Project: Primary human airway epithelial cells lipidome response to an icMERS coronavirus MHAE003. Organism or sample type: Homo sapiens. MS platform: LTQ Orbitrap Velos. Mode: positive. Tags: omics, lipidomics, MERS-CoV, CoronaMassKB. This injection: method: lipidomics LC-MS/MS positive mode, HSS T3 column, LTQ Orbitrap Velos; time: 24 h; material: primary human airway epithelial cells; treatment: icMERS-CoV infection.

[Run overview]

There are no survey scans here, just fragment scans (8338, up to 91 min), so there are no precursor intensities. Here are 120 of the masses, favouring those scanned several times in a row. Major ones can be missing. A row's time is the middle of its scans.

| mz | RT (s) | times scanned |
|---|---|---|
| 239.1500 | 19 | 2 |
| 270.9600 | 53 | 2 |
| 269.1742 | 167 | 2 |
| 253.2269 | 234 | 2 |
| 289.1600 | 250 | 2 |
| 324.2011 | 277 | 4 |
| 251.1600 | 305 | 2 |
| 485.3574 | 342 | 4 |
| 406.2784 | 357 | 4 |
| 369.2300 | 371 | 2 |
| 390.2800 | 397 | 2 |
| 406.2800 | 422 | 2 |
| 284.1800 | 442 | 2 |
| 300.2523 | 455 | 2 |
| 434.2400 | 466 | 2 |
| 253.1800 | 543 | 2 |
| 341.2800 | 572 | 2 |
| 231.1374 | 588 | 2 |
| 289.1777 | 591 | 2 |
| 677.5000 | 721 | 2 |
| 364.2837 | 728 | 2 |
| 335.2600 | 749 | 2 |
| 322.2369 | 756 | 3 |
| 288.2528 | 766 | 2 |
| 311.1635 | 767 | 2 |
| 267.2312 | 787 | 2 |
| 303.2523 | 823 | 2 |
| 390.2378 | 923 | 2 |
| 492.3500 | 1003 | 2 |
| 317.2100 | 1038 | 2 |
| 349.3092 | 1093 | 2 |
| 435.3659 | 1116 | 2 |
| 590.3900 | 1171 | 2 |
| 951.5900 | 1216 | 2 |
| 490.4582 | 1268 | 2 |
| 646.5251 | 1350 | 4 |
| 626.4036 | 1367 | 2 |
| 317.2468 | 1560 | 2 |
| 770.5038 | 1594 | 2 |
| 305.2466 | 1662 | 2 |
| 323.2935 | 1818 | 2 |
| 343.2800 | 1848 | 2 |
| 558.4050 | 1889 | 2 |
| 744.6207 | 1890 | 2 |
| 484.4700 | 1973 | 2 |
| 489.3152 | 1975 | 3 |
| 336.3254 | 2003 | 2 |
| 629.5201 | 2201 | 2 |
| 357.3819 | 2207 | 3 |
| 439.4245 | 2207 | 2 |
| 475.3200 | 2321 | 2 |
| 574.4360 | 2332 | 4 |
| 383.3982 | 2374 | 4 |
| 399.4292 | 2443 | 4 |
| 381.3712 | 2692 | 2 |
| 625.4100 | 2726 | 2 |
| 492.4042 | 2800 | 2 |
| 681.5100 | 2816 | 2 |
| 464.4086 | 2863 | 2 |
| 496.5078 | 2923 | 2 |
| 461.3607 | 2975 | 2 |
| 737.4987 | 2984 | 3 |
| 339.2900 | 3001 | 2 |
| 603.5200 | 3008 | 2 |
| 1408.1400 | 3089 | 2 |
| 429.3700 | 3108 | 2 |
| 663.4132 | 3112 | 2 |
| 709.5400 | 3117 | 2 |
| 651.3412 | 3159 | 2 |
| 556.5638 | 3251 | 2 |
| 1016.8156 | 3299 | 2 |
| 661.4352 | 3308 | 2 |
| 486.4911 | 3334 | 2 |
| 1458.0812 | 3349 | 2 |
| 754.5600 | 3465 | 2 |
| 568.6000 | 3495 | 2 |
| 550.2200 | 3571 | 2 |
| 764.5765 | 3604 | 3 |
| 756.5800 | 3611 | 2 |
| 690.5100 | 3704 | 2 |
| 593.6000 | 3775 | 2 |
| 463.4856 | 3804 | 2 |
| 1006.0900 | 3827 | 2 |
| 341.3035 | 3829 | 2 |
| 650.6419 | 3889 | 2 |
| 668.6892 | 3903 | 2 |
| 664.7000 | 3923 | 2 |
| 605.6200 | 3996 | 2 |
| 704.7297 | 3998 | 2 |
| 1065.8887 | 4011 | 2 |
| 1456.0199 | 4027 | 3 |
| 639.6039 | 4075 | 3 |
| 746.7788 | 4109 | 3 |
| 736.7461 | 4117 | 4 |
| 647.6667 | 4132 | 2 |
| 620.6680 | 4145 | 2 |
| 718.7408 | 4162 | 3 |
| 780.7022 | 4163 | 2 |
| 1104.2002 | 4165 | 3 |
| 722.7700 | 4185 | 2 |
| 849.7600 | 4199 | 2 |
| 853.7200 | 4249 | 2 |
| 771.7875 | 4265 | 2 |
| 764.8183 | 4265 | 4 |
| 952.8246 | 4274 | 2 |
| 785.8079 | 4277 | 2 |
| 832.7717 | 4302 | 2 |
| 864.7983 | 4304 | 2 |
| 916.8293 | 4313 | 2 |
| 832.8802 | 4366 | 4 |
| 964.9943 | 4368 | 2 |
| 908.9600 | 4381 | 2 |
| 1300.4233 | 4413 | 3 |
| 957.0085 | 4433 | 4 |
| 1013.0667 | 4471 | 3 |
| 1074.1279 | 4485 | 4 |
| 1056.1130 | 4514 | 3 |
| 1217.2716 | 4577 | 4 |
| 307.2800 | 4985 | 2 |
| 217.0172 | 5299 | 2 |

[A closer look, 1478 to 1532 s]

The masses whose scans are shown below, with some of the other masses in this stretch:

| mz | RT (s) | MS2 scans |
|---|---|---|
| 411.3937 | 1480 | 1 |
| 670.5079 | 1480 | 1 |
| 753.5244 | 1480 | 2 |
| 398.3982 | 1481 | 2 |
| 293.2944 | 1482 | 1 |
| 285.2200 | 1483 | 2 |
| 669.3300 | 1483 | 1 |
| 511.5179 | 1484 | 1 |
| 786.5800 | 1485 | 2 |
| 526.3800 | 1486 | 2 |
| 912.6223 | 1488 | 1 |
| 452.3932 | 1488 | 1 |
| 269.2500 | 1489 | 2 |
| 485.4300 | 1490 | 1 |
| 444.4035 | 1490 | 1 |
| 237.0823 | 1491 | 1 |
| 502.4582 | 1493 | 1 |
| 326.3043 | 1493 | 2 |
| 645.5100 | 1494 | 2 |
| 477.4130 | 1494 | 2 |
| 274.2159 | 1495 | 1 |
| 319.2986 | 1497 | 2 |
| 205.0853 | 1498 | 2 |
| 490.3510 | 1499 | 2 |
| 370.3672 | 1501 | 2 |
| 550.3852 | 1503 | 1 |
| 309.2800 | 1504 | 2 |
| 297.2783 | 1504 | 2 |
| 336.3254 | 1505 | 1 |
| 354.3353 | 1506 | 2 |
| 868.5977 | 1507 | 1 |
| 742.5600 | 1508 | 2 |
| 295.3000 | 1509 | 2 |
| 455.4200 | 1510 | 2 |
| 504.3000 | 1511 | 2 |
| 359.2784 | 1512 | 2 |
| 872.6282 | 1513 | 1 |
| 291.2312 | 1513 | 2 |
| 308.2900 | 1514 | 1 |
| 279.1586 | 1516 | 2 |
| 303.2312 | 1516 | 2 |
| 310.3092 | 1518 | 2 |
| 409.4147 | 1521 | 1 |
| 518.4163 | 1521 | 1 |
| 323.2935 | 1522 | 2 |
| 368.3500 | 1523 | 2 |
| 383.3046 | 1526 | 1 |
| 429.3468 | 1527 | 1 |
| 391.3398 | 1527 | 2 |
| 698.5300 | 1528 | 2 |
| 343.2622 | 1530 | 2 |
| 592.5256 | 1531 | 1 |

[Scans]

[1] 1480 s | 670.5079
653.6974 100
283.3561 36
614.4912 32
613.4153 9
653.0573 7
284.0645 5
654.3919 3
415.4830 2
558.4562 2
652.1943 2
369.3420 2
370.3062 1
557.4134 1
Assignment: Reads as inorganic or metal-containing ion. (p = 0.80)

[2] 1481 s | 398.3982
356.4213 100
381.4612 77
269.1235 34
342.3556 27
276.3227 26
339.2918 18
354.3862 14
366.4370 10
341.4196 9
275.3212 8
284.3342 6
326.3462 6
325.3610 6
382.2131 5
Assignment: Best ion formula, uncertain: C25H52NO2+. A better scan would help confirm this. Some main peaks are unassigned, so the spectrum may be mixed.

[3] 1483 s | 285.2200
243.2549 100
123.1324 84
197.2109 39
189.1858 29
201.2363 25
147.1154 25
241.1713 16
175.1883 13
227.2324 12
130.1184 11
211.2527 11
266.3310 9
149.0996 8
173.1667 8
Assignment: The ion is C20H29O+. A better scan would help confirm this. Some main peaks are unassigned, so the spectrum may be mixed.

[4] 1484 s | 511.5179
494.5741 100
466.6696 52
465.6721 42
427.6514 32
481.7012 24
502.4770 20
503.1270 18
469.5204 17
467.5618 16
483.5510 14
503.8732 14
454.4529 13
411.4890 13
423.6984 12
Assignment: Best ion formula, uncertain: C32H67N2O2+. A better scan would help confirm this.

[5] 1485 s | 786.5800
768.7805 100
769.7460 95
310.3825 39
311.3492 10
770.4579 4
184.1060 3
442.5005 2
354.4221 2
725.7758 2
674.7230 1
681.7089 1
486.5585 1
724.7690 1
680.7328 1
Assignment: Best ion formula, uncertain: C40H82NO13+. The selected precursor is its M+2 isotope peak.

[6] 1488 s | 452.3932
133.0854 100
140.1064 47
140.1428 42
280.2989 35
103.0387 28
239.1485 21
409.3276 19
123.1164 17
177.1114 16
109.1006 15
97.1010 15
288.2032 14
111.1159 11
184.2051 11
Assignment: Best ion formula, uncertain: C24H54NO6+. (p = 0.77).
Peak formulas, by exact mass:
- 239.1485 C10H23O6+
- 184.2051 C12H26N+
- 123.1164 C9H15+
- 111.1159 C8H15+
- 109.1006 C8H13+
- 103.0387 C4H7O3+
- 97.1010 C7H13+

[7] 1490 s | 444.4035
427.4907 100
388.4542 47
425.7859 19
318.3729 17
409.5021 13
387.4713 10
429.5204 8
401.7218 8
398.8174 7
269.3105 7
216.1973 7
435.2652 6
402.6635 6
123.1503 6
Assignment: Best ion formula, uncertain: C26H54NO4+. A better scan would help confirm this. Some main peaks are unassigned, so the spectrum may be mixed.

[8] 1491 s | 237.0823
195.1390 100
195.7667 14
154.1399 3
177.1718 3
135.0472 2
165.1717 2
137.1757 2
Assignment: Reads as inorganic or metal-containing ion. A better scan would help confirm this. (p = 0.91)

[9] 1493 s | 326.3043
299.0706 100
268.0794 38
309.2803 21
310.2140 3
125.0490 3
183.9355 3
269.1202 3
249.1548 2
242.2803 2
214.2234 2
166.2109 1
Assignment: The ion is C20H40NO2+. Some main peaks are unassigned, so the spectrum may be mixed.

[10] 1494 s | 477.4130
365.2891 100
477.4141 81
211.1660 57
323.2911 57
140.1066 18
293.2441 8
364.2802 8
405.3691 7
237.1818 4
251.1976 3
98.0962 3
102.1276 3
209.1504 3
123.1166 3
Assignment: Tentative formulas, best first: C28H53N4O2+ 0.10.

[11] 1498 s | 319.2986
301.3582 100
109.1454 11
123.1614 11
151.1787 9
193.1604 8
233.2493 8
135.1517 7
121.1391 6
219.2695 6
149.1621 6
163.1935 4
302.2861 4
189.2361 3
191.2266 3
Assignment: The ion is C22H39O+. A better scan would help confirm this. Some main peaks are unassigned, so the spectrum may be mixed.

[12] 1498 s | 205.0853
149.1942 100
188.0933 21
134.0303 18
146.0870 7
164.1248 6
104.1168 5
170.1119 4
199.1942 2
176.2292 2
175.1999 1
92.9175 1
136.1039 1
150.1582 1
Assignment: The ion is C12H13O3+. A better scan would help confirm this. Some main peaks are unassigned, so the spectrum may be mixed.

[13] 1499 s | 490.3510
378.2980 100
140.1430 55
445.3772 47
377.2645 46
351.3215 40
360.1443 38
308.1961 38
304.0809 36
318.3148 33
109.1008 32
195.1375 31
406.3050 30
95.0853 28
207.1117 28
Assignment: By mass alone: 140.1430 C9H18N+, 109.1008 C8H13+, 95.0853 C7H11+.

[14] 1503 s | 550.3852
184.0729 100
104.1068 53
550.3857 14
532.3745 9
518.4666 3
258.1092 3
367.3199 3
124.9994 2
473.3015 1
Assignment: lysophosphatidylcholine; LPC 20:1; C28H56NO7P; [M+H]+. Double-bond position and branching are not determined.
Peak formulas, by exact mass:
- 550.3857 C28H57NO7P+ precursor
- 532.3745 C28H55NO6P+ (loss of H2O)
- 184.0729 C5H15NO4P+
- 104.1068 C5H14NO+

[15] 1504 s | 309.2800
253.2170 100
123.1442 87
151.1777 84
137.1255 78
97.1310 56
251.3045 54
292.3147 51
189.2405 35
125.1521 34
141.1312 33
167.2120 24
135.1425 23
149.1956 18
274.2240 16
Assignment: The ion is C20H37O2+. A better scan would help confirm this. Some main peaks are unassigned, so the spectrum may be mixed.

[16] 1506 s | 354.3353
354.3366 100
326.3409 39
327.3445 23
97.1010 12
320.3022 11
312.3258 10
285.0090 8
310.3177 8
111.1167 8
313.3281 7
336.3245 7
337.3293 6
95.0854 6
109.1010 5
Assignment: Best ion formula, uncertain: C22H44NO2+. Another ion of the same compound would help confirm this. (p = 0.68).
Peak formulas, by exact mass:
- 354.3366 C22H44NO2+ precursor
- 336.3245 C22H42NO+ (loss of H2O)
- 326.3409 C21H44NO+ (loss of CO)
- 312.3258 C20H42NO+ (loss of C2H2O)
- 111.1167 C8H15+
- 109.1010 C8H13+
- 97.1010 C7H13+
- 95.0854 C7H11+

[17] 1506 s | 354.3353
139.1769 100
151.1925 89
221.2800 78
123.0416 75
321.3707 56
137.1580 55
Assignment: Best ion formula, uncertain: C22H44NO2+. Some main peaks are unassigned, so the spectrum may be mixed.

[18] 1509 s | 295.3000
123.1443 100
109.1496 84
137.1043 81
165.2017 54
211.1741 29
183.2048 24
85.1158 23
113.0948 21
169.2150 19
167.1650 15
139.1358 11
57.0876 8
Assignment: Best ion formula, uncertain: C20H39O+. A better scan would help confirm this. Some main peaks are unassigned, so the spectrum may be mixed.

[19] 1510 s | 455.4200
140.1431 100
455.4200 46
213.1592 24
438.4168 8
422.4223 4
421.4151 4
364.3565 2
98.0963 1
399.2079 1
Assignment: Tentative formulas, best first: C27H55N2O3+ 0.35. By mass alone: 140.1431 C9H18N+.

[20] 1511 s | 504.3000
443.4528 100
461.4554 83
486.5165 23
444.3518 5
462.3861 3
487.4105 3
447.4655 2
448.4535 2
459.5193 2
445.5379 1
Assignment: The ion is C23H48NNaO7P+. A better scan would help confirm this. Some main peaks are unassigned, so the spectrum may be mixed.

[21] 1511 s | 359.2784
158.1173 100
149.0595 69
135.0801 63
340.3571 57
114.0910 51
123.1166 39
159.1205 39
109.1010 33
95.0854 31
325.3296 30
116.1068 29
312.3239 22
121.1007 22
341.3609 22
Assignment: By mass alone: 123.1166 C9H15+, 121.1007 C9H13+, 109.1010 C8H13+, 95.0854 C7H11+.

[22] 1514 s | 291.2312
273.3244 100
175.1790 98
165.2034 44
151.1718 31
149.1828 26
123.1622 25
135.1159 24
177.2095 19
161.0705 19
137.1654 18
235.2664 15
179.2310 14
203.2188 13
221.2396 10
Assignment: The ion is C19H31O2+. A better scan would help confirm this. Some main peaks are unassigned, so the spectrum may be mixed.

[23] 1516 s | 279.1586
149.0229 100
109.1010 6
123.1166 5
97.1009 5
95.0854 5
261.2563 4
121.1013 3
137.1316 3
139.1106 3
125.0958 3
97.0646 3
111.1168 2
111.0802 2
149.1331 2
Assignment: Likely formula C16H22O4 ([M+H]+, ion C16H23O4+). (p = 0.95). Class: Benzene and substituted derivatives.
Peak formulas, by exact mass:
- 149.0229 C8H5O3+
- 123.1166 C9H15+
- 109.1010 C8H13+
- 97.1009 C7H13+
- 95.0854 C7H11+

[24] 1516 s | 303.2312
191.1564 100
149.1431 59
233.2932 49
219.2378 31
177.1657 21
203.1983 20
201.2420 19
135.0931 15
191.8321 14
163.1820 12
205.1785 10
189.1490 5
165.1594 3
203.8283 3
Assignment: The ion is C20H31O2+. A better scan would help confirm this. Some main peaks are unassigned, so the spectrum may be mixed.

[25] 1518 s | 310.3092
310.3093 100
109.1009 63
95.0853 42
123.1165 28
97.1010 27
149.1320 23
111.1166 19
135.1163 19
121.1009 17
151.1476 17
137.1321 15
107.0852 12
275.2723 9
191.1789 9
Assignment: Best ion formula, uncertain: C20H40NO+. (p = 0.55).
Peak formulas, by exact mass:
- 310.3093 C20H40NO+ precursor
- 275.2723 C20H35+ (loss of H2O + NH3)
- 151.1476 C11H19+
- 149.1320 C11H17+
- 137.1321 C10H17+
- 135.1163 C10H15+
- 123.1165 C9H15+
- 121.1009 C9H13+
- 111.1166 C8H15+
- 109.1009 C8H13+
- 107.0852 C8H11+
- 97.1010 C7H13+
- 95.0853 C7H11+

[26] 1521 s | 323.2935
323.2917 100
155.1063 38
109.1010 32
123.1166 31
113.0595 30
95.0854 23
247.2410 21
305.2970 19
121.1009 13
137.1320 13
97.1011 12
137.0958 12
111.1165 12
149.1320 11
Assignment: Level 4: C21H39O2+.
Peak formulas, by exact mass:
- 323.2917 C21H39O2+ precursor
- 247.2410 C18H31+ (loss of C3H8O2)
- 155.1063 C9H15O2+
- 149.1320 C11H17+
- 137.1320 C10H17+
- 137.0958 C9H13O+
- 123.1166 C9H15+
- 121.1009 C9H13+
- 113.0595 C6H9O2+
- 111.1165 C8H15+
- 109.1010 C8H13+
- 97.1011 C7H13+
- 95.0854 C7H11+

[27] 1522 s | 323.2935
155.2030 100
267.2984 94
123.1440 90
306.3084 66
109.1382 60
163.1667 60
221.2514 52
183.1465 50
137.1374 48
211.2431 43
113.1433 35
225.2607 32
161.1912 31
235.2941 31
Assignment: Best ion formula, uncertain: C21H39O2+. A better scan would help confirm this. Some main peaks are unassigned, so the spectrum may be mixed.

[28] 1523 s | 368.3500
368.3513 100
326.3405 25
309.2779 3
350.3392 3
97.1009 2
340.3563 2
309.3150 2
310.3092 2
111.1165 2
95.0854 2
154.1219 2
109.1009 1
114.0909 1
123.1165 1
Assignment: Best ion formula, uncertain: C23H46NO2+. (p = 0.79).
Peak formulas, by exact mass:
- 368.3513 C23H46NO2+ precursor
- 350.3392 C23H44NO+ (loss of H2O)
- 340.3563 C22H46NO+ (loss of CO)
- 326.3405 C21H44NO+ (loss of C2H2O)
- 310.3092 C20H40NO+ (loss of C3H6O)
- 309.3150 C21H41O+ (loss of C2H5NO)
- 309.2779 C20H37O2+ (loss of C3H9N)
- 154.1219 C9H16NO+
- 123.1165 C9H15+
- 114.0909 C6H12NO+
- 111.1165 C8H15+
- 109.1009 C8H13+
- 97.1009 C7H13+
- 95.0854 C7H11+

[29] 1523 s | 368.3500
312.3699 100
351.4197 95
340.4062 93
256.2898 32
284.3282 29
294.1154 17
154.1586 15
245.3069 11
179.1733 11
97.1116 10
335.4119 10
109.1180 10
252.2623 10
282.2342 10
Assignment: Best ion formula, uncertain: C23H46NO2+. A better scan would help confirm this. Some main peaks are unassigned, so the spectrum may be mixed.

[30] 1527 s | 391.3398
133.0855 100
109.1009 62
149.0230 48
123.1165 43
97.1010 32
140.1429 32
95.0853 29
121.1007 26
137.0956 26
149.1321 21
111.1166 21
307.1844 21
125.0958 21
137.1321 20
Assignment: [M+H]+ of C22H46O5; a weak lead is 2-[2-[2-(2-tetradecoxyethoxy)ethoxy]ethoxy]ethanol, CCCCCCCCCCCCCCOCCOCCOCCOCCO or something close to it. (p = 0.51). Class: Organooxygen compounds.
Peak formulas, by exact mass:
- 149.1321 C11H17+
- 137.1321 C10H17+
- 137.0956 C9H13O+
- 125.0958 C8H13O+
- 123.1165 C9H15+
- 121.1007 C9H13+
- 111.1166 C8H15+
- 109.1009 C8H13+
- 97.1010 C7H13+
- 95.0853 C7H11+
Ranked candidates for C22H46O5 [M+H]+:
- 2-[2-[2-(2-tetradecoxyethoxy)ethoxy]ethoxy]ethanol, CCCCCCCCCCCCCCOCCOCCOCCOCCO (0.38)
- something else (0.62)

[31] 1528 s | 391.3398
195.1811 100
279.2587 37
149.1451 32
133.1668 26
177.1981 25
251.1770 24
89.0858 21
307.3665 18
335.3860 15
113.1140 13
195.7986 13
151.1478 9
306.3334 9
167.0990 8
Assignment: The ion is C22H47O5+. A better scan would help confirm this. Some main peaks are unassigned, so the spectrum may be mixed.

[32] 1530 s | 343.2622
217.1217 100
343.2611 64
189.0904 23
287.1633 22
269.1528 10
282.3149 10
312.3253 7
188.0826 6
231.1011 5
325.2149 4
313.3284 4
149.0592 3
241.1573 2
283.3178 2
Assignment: Tentative formulas, best first: C23H35O2+ 0.41.

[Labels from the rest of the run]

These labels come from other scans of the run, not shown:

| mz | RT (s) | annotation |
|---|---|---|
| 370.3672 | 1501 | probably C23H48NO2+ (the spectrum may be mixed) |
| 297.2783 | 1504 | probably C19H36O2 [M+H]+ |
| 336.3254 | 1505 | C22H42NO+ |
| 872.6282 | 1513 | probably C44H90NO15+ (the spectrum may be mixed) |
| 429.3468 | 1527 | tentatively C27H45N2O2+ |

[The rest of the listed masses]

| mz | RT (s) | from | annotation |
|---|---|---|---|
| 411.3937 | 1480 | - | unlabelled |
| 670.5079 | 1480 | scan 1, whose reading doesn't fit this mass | unlabelled |
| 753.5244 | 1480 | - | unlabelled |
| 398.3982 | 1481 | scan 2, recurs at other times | tentatively C25H52NO2+ (the spectrum may be mixed) (perhaps background, or a peak's tail) |
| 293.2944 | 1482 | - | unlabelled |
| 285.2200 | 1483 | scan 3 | probably C20H29O+ (the spectrum may be mixed) |
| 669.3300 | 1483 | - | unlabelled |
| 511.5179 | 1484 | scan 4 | tentatively C32H67N2O2+ |
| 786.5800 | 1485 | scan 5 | perhaps an isotope peak of C40H82NO13+ |
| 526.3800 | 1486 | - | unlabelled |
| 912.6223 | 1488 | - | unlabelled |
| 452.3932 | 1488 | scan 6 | tentatively C24H54NO6+ |
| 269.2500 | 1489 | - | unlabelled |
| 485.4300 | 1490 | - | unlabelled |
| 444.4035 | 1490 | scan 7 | tentatively C26H54NO4+ (the spectrum may be mixed) |
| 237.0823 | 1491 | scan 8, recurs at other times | probably an inorganic or metal-containing ion (perhaps background, or a peak's tail) |
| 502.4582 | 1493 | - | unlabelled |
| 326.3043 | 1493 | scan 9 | probably C20H40NO2+ (the spectrum may be mixed) |
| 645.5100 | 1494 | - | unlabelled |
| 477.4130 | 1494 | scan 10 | unlabelled |
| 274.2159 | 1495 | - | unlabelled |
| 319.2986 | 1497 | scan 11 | probably C22H39O+ (the spectrum may be mixed) |
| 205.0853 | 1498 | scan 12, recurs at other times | probably C12H13O3+ (the spectrum may be mixed) (perhaps background, or a peak's tail) |
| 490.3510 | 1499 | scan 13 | unlabelled |
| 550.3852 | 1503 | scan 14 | LPC 20:1, C28H56NO7P [M+H]+ |
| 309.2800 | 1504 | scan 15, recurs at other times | probably C20H37O2+ (the spectrum may be mixed) (perhaps background, or a peak's tail) |
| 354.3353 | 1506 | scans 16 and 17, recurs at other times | tentatively C22H44NO2+ (perhaps background, or a peak's tail) |
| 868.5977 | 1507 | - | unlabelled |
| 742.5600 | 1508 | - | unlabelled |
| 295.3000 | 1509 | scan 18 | tentatively C20H39O+ (the spectrum may be mixed) |
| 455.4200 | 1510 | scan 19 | unlabelled |
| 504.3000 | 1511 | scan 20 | probably C23H48NNaO7P+ (the spectrum may be mixed) |
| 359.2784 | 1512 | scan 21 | unlabelled |
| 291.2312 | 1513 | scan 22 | probably C19H31O2+ (the spectrum may be mixed) |
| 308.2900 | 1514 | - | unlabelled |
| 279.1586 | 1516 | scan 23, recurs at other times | probably C16H22O4 [M+H]+ (perhaps background, or a peak's tail) |
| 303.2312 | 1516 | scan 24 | probably C20H31O2+ (the spectrum may be mixed) |
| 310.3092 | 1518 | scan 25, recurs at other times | tentatively C20H40NO+ (perhaps background, or a peak's tail) |
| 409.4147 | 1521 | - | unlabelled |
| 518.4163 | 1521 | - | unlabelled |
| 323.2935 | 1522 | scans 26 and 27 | C21H39O2+ |
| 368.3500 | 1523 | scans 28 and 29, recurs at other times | tentatively C23H46NO2+ (perhaps background, or a peak's tail) |
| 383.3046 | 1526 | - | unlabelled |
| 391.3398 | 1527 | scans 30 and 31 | tentatively 2-[2-[2-(2-tetradecoxyethoxy)ethoxy]ethoxy]ethanol or an isomer, C22H46O5 [M+H]+, usually a lab contaminant |
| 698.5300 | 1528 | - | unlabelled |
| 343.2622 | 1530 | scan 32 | unlabelled |
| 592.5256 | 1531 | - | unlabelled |